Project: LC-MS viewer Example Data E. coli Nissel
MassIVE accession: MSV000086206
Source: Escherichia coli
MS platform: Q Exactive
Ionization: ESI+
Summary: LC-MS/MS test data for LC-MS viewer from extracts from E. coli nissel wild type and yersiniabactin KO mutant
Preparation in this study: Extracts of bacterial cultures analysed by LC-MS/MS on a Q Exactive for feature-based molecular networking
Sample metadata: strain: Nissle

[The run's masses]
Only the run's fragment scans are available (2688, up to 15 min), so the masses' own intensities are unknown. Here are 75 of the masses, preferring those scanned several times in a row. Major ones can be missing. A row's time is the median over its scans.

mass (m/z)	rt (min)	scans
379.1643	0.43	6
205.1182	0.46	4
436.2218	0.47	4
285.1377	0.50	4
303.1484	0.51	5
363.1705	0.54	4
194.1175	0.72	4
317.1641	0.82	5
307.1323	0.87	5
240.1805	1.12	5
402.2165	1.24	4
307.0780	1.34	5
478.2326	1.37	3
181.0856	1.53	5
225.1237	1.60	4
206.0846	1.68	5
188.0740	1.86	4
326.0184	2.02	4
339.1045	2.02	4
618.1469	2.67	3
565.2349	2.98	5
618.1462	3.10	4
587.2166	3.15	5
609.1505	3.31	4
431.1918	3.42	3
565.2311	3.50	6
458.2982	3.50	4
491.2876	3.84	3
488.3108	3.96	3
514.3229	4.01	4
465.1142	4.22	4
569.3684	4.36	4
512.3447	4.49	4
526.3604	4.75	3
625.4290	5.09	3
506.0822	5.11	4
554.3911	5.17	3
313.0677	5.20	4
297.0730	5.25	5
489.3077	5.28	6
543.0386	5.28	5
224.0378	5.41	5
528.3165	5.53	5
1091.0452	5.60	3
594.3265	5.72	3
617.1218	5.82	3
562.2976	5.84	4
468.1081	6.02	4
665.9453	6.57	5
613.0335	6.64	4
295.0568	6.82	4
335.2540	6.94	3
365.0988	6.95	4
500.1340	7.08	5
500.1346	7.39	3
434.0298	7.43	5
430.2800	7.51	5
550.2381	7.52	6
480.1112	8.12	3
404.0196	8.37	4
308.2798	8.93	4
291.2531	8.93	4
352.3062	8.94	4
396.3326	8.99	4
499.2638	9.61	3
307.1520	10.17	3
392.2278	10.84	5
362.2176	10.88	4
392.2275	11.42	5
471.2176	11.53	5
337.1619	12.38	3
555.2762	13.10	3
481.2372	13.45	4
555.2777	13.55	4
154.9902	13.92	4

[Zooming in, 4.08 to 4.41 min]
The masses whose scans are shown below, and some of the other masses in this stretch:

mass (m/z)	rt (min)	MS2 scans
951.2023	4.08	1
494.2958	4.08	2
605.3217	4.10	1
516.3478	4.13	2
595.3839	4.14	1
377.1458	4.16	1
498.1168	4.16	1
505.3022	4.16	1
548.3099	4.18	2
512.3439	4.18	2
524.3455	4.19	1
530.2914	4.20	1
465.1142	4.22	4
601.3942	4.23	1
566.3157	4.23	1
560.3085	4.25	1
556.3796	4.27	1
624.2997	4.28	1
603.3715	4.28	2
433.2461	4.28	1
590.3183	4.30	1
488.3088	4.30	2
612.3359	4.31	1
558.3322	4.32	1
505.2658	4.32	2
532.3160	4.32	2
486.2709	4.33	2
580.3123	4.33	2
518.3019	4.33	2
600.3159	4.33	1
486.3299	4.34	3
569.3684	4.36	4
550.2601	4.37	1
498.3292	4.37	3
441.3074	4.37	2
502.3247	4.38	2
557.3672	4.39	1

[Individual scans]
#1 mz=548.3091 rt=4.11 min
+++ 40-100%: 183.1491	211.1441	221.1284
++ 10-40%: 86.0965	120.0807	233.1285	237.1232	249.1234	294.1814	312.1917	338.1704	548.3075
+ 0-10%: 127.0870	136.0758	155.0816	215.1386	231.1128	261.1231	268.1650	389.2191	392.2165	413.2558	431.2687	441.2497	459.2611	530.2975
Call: Small ions: 155.0816 C7H11N2O2+, 136.0758 C8H10NO+, 120.0807 C8H10N+, 86.0965 C5H12N+. Candidate ion formulas, none certain: C27H42N5O7+ 0.19. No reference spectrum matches.

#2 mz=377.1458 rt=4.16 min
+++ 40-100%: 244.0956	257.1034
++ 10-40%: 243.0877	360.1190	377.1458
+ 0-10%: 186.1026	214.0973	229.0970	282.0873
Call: Likely Riboflavin, Cc1cc2nc3c(=O)[nH]c(=O)nc-3n(CC(O)C(O)C(O)CO)c2cc1C (C17H20N4O6, [M+H]+). Likely class: Pteridines and derivatives.
Annotated peaks:
- 186.1026 C11H12N3+
- 214.0973 C12H12N3O+
- 229.0970 C13H13N2O2+
- 243.0877 C12H11N4O2+
- 244.0956 C12H12N4O2+•
- 257.1034 C13H13N4O2+
- 282.0873 C15H12N3O3+
- 360.1190 C17H18N3O6+ loss of NH3
- 377.1458 precursor
Possible structures for C17H20N4O6 [M+H]+ (probability):
- Riboflavin, Cc1cc2nc3c(=O)[nH]c(=O)nc-3n(CC(O)C(O)C(O)CO)c2cc1C 81%
- none of these 19%

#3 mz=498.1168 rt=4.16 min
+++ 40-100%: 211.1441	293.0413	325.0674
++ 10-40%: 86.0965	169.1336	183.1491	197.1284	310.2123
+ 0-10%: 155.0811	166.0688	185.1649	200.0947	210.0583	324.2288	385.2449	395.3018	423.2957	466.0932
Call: Small ions: 169.1336 C9H17N2O+, 86.0965 C5H12N+. No confident formula. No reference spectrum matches.

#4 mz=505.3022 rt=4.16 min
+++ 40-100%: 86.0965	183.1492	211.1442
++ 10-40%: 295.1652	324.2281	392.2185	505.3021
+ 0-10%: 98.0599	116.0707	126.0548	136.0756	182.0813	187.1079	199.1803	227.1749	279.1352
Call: Tentatively Neuromedin N (1-4), CCC(C)C(N)C(=O)N1CCCC1C(=O)NC(Cc1ccc(O)cc1)C(=O)NC(C(=O)O)C(C)CC or a related isomer (C26H40N4O6, [M+H]+). Likely class: Polypeptides.
Annotated peaks:
- 86.0965 C5H12N+
- 98.0599 C5H8NO+
- 116.0707 C5H10NO2+
- 126.0548 C6H8NO2+
- 136.0756 C8H10NO+
- 182.0813 C9H12NO3+
- 183.1492 C10H19N2O+
- 187.1079 C8H15N2O3+
- 199.1803 C11H23N2O+
- 211.1442 C11H19N2O2+
- 227.1749 C12H23N2O2+
- 279.1352 C14H19N2O4+
- 295.1652 C15H23N2O4+
- 324.2281 C17H30N3O3+
- 392.2185 C20H30N3O5+
- 505.3021 precursor

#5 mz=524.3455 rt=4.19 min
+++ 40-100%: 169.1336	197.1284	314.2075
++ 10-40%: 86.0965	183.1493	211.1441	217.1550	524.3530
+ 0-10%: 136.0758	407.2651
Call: Small ions: 169.1336 C9H17N2O+, 136.0758 C8H10NO+, 86.0965 C5H12N+. Candidate ion formulas, none certain: C26H46N5O6+ 0.09. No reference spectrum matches.

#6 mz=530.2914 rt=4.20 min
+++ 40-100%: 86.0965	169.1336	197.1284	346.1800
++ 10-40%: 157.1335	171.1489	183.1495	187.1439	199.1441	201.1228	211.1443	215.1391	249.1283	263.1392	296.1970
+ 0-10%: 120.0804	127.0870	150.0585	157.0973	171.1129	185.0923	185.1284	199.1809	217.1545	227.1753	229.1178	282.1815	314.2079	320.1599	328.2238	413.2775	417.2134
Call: Small ions: 169.1336 C9H17N2O+, 157.1335 C8H17N2O+, 157.0973 C7H13N2O2+, 86.0965 C5H12N+. No confident formula. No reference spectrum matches.

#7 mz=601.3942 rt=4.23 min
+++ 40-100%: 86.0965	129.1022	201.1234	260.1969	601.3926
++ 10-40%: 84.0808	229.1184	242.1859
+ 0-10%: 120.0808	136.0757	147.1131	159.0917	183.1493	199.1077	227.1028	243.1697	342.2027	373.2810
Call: Tentatively CC(C)CC(N)C(=O)NC(CC(C)C)C(=O)NC(CC(=O)O)C(=O)NC(CC(C)C)C(=O)NC(CCCCN)C(=O)O or a related isomer (C28H52N6O8, [M+H]+).
Annotated peaks:
- 84.0808 C5H10N+
- 86.0965 C5H12N+
- 120.0808 C8H10N+
- 129.1022 C6H13N2O+
- 136.0757 C8H10NO+
- 147.1131 C6H15N2O2+
- 159.0917 C10H11N2+
- 183.1493 C10H19N2O+
- 199.1077 C9H15N2O3+
- 201.1234 C9H17N2O3+
- 227.1028 C10H15N2O4+
- 229.1184 C10H17N2O4+
- 242.1859 C12H24N3O2+
- 243.1697 C12H23N2O3+
- 260.1969 C12H26N3O3+
- 342.2027 C16H28N3O5+
- 373.2810 C18H37N4O4+
- 601.3926 precursor

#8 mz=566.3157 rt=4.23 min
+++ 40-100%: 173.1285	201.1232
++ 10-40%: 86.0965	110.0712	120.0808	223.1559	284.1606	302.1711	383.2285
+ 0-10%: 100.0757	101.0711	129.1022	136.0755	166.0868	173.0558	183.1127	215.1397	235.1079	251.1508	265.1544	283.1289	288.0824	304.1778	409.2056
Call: C27H44N5O8+; most likely C27H43N5O8 as [M+H]+. No structure assigned. A better scan would help confirm this.
Annotated peaks:
- 86.0965 C5H12N+
- 100.0757 C5H10NO+
- 101.0711 C4H9N2O+
- 110.0712 C5H8N3+
- 120.0808 C8H10N+
- 129.1022 C6H13N2O+
- 136.0755 C8H10NO+
- 166.0868 C9H12NO2+
- 173.0558 C6H9N2O4+
- 173.1285 C8H17N2O2+
- 183.1127 C9H15N2O2+
- 201.1232 C9H17N2O3+
- 215.1397 C10H19N2O3+
- 223.1559 C11H19N4O+
- 235.1079 C12H15N2O3+
- 251.1508 C12H19N4O2+
- 265.1544 C14H21N2O3+
- 283.1289 C13H19N2O5+
- 284.1606 C13H22N3O4+
- 288.0824 C10H14N3O7+
- 302.1711 C13H24N3O5+
- 304.1778 C15H22N5O2+
- 383.2285 C18H31N4O5+

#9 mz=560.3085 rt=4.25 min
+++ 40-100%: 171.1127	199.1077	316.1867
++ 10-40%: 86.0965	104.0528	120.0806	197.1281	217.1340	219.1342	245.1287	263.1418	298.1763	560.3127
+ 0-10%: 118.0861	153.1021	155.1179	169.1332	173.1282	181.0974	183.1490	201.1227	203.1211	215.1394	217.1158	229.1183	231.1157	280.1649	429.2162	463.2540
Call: Small ions: 155.1179 C8H15N2O+, 120.0806 C8H10N+, 86.0965 C5H12N+. Candidate ion formulas, none certain: C28H42N5O7+ 0.16. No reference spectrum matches.

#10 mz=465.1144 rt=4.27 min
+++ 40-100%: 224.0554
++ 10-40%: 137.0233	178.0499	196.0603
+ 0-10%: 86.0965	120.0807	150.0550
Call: Tentatively 2,3-dihydroxy-N-benzoylserine dimer, O=C(NC(COC(=O)C(CO)NC(=O)c1cccc(O)c1O)C(=O)O)c1cccc(O)c1O (C20H20N2O11, [M+H]+).
Annotated peaks:
- 86.0965 C5H12N+
- 120.0807 C8H10N+
- 137.0233 C7H5O3+
- 150.0550 C8H8NO2+
- 178.0499 C9H8NO3+
- 196.0603 C9H10NO4+
- 224.0554 C10H10NO5+
Possible structures for C20H20N2O11 [M+H]+ (probability):
- 2,3-dihydroxy-N-benzoylserine dimer, O=C(NC(COC(=O)C(CO)NC(=O)c1cccc(O)c1O)C(=O)O)c1cccc(O)c1O 57%
- none of these 43%

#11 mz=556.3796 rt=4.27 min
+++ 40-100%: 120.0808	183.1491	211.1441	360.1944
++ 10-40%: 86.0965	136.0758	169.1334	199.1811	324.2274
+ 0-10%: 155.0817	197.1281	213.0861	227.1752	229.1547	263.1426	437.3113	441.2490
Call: Small ions: 155.0817 C7H11N2O2+, 136.0758 C8H10NO+, 120.0808 C8H10N+, 86.0965 C5H12N+. No confident formula. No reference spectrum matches.

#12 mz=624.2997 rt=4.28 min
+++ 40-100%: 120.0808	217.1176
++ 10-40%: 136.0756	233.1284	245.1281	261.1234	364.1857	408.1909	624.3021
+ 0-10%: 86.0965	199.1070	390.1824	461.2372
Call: Small ions: 136.0756 C8H10NO+, 120.0808 C8H10N+, 86.0965 C5H12N+. No confident formula. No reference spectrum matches.

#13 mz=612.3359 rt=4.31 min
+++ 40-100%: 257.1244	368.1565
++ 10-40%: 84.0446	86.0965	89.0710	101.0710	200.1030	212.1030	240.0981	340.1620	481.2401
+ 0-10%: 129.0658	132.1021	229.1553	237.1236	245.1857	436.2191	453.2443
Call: Small ions: 132.1021 C6H14NO2+, 129.0658 C5H9N2O2+, 101.0710 C4H9N2O+, 89.0710 C3H9N2O+, 86.0965 C5H12N+, 84.0446 C4H6NO+. No confident formula. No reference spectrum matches.

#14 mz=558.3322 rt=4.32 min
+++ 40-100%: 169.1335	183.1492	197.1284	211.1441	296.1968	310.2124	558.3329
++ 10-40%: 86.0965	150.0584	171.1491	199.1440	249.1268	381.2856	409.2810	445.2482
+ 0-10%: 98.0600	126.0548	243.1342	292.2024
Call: C26H48N5O6S+; most likely C26H47N5O6S as [M+H]+. No structure assigned.
Annotated peaks:
- 86.0965 C5H12N+
- 98.0600 C5H8NO+
- 126.0548 C6H8NO2+
- 150.0584 C5H12NO2S+
- 169.1335 C9H17N2O+
- 171.1491 C9H19N2O+
- 183.1492 C10H19N2O+
- 197.1284 C10H17N2O2+
- 199.1440 C10H19N2O2+
- 211.1441 C11H19N2O2+
- 243.1342 C11H19N2O4+
- 292.2024 C16H26N3O2+
- 296.1968 C15H26N3O3+
- 310.2124 C16H28N3O3+
- 381.2856 C20H37N4O3+
- 409.2810 C21H37N4O4+
- 445.2482 C20H37N4O5S+
- 558.3329 precursor

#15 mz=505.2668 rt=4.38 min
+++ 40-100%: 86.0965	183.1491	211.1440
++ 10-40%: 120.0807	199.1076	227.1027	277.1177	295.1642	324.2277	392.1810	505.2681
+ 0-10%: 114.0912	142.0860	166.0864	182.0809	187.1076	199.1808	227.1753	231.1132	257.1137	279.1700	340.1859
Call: Best ion formula, uncertain: C25H37N4O7+. Another ion of the same compound would help confirm this.
Annotated peaks:
- 86.0965 C5H12N+
- 114.0912 C6H12NO+
- 120.0807 C8H10N+
- 142.0860 C7H12NO2+
- 166.0864 C9H12NO2+
- 182.0809 C9H12NO3+
- 183.1491 C10H19N2O+
- 187.1076 C8H15N2O3+
- 199.1076 C9H15N2O3+
- 199.1808 C11H23N2O+
- 211.1440 C11H19N2O2+
- 227.1027 C10H15N2O4+
- 227.1753 C12H23N2O2+
- 231.1132 C13H15N2O2+
- 257.1137 C11H17N2O5+
- 277.1177 C14H17N2O4+
- 279.1700 C15H23N2O3+
- 295.1642 C15H23N2O4+
- 324.2277 C17H30N3O3+
- 340.1859 C16H26N3O5+
- 392.1810 C19H26N3O6+
- 505.2681 precursor

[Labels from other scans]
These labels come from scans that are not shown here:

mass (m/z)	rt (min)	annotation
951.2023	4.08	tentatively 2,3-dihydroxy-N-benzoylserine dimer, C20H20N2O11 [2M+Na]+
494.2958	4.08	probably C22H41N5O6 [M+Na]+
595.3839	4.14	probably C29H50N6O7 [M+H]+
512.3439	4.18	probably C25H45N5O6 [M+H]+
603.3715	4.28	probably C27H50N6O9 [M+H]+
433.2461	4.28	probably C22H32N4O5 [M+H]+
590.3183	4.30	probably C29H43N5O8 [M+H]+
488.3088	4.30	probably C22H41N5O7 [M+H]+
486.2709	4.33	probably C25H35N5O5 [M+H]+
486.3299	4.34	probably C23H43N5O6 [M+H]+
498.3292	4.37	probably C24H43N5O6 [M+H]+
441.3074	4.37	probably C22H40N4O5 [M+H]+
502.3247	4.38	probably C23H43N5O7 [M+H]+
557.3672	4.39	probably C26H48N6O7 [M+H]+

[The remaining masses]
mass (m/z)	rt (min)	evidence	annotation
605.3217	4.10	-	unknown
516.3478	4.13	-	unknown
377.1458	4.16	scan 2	likely Riboflavin, C17H20N4O6 [M+H]+
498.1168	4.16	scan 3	unknown
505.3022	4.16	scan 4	tentatively Neuromedin N (1-4) or an isomer, C26H40N4O6 [M+H]+
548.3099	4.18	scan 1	unknown
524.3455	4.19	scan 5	unknown
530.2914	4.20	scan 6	unknown
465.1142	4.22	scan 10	tentatively 2,3-dihydroxy-N-benzoylserine dimer, C20H20N2O11 [M+H]+
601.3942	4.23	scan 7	tentatively CC(C)CC(N)C(=O)NC(CC(C)C)C(=O)NC(CC(=O)O)C(=O)NC(CC(C)C)C(=O)NC(CCCCN)C(=O)O or an isomer, C28H52N6O8 [M+H]+
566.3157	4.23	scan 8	probably C27H43N5O8 [M+H]+
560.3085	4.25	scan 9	unknown
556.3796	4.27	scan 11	unknown
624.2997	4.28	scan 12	unknown
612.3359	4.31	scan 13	unknown
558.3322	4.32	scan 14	probably C26H47N5O6S [M+H]+
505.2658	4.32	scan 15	tentatively C25H37N4O7+
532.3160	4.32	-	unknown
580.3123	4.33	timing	probably [M+Na]+ of the molecule that gives 558.3322 (C26H47N5O6S)
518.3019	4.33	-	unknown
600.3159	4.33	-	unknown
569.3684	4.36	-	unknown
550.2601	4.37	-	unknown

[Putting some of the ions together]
- At 4.32 min, 2 masses probably come from one molecule, C26H47N5O6S: 558.3322 [M+H]+ and 580.3123 [M+Na]+.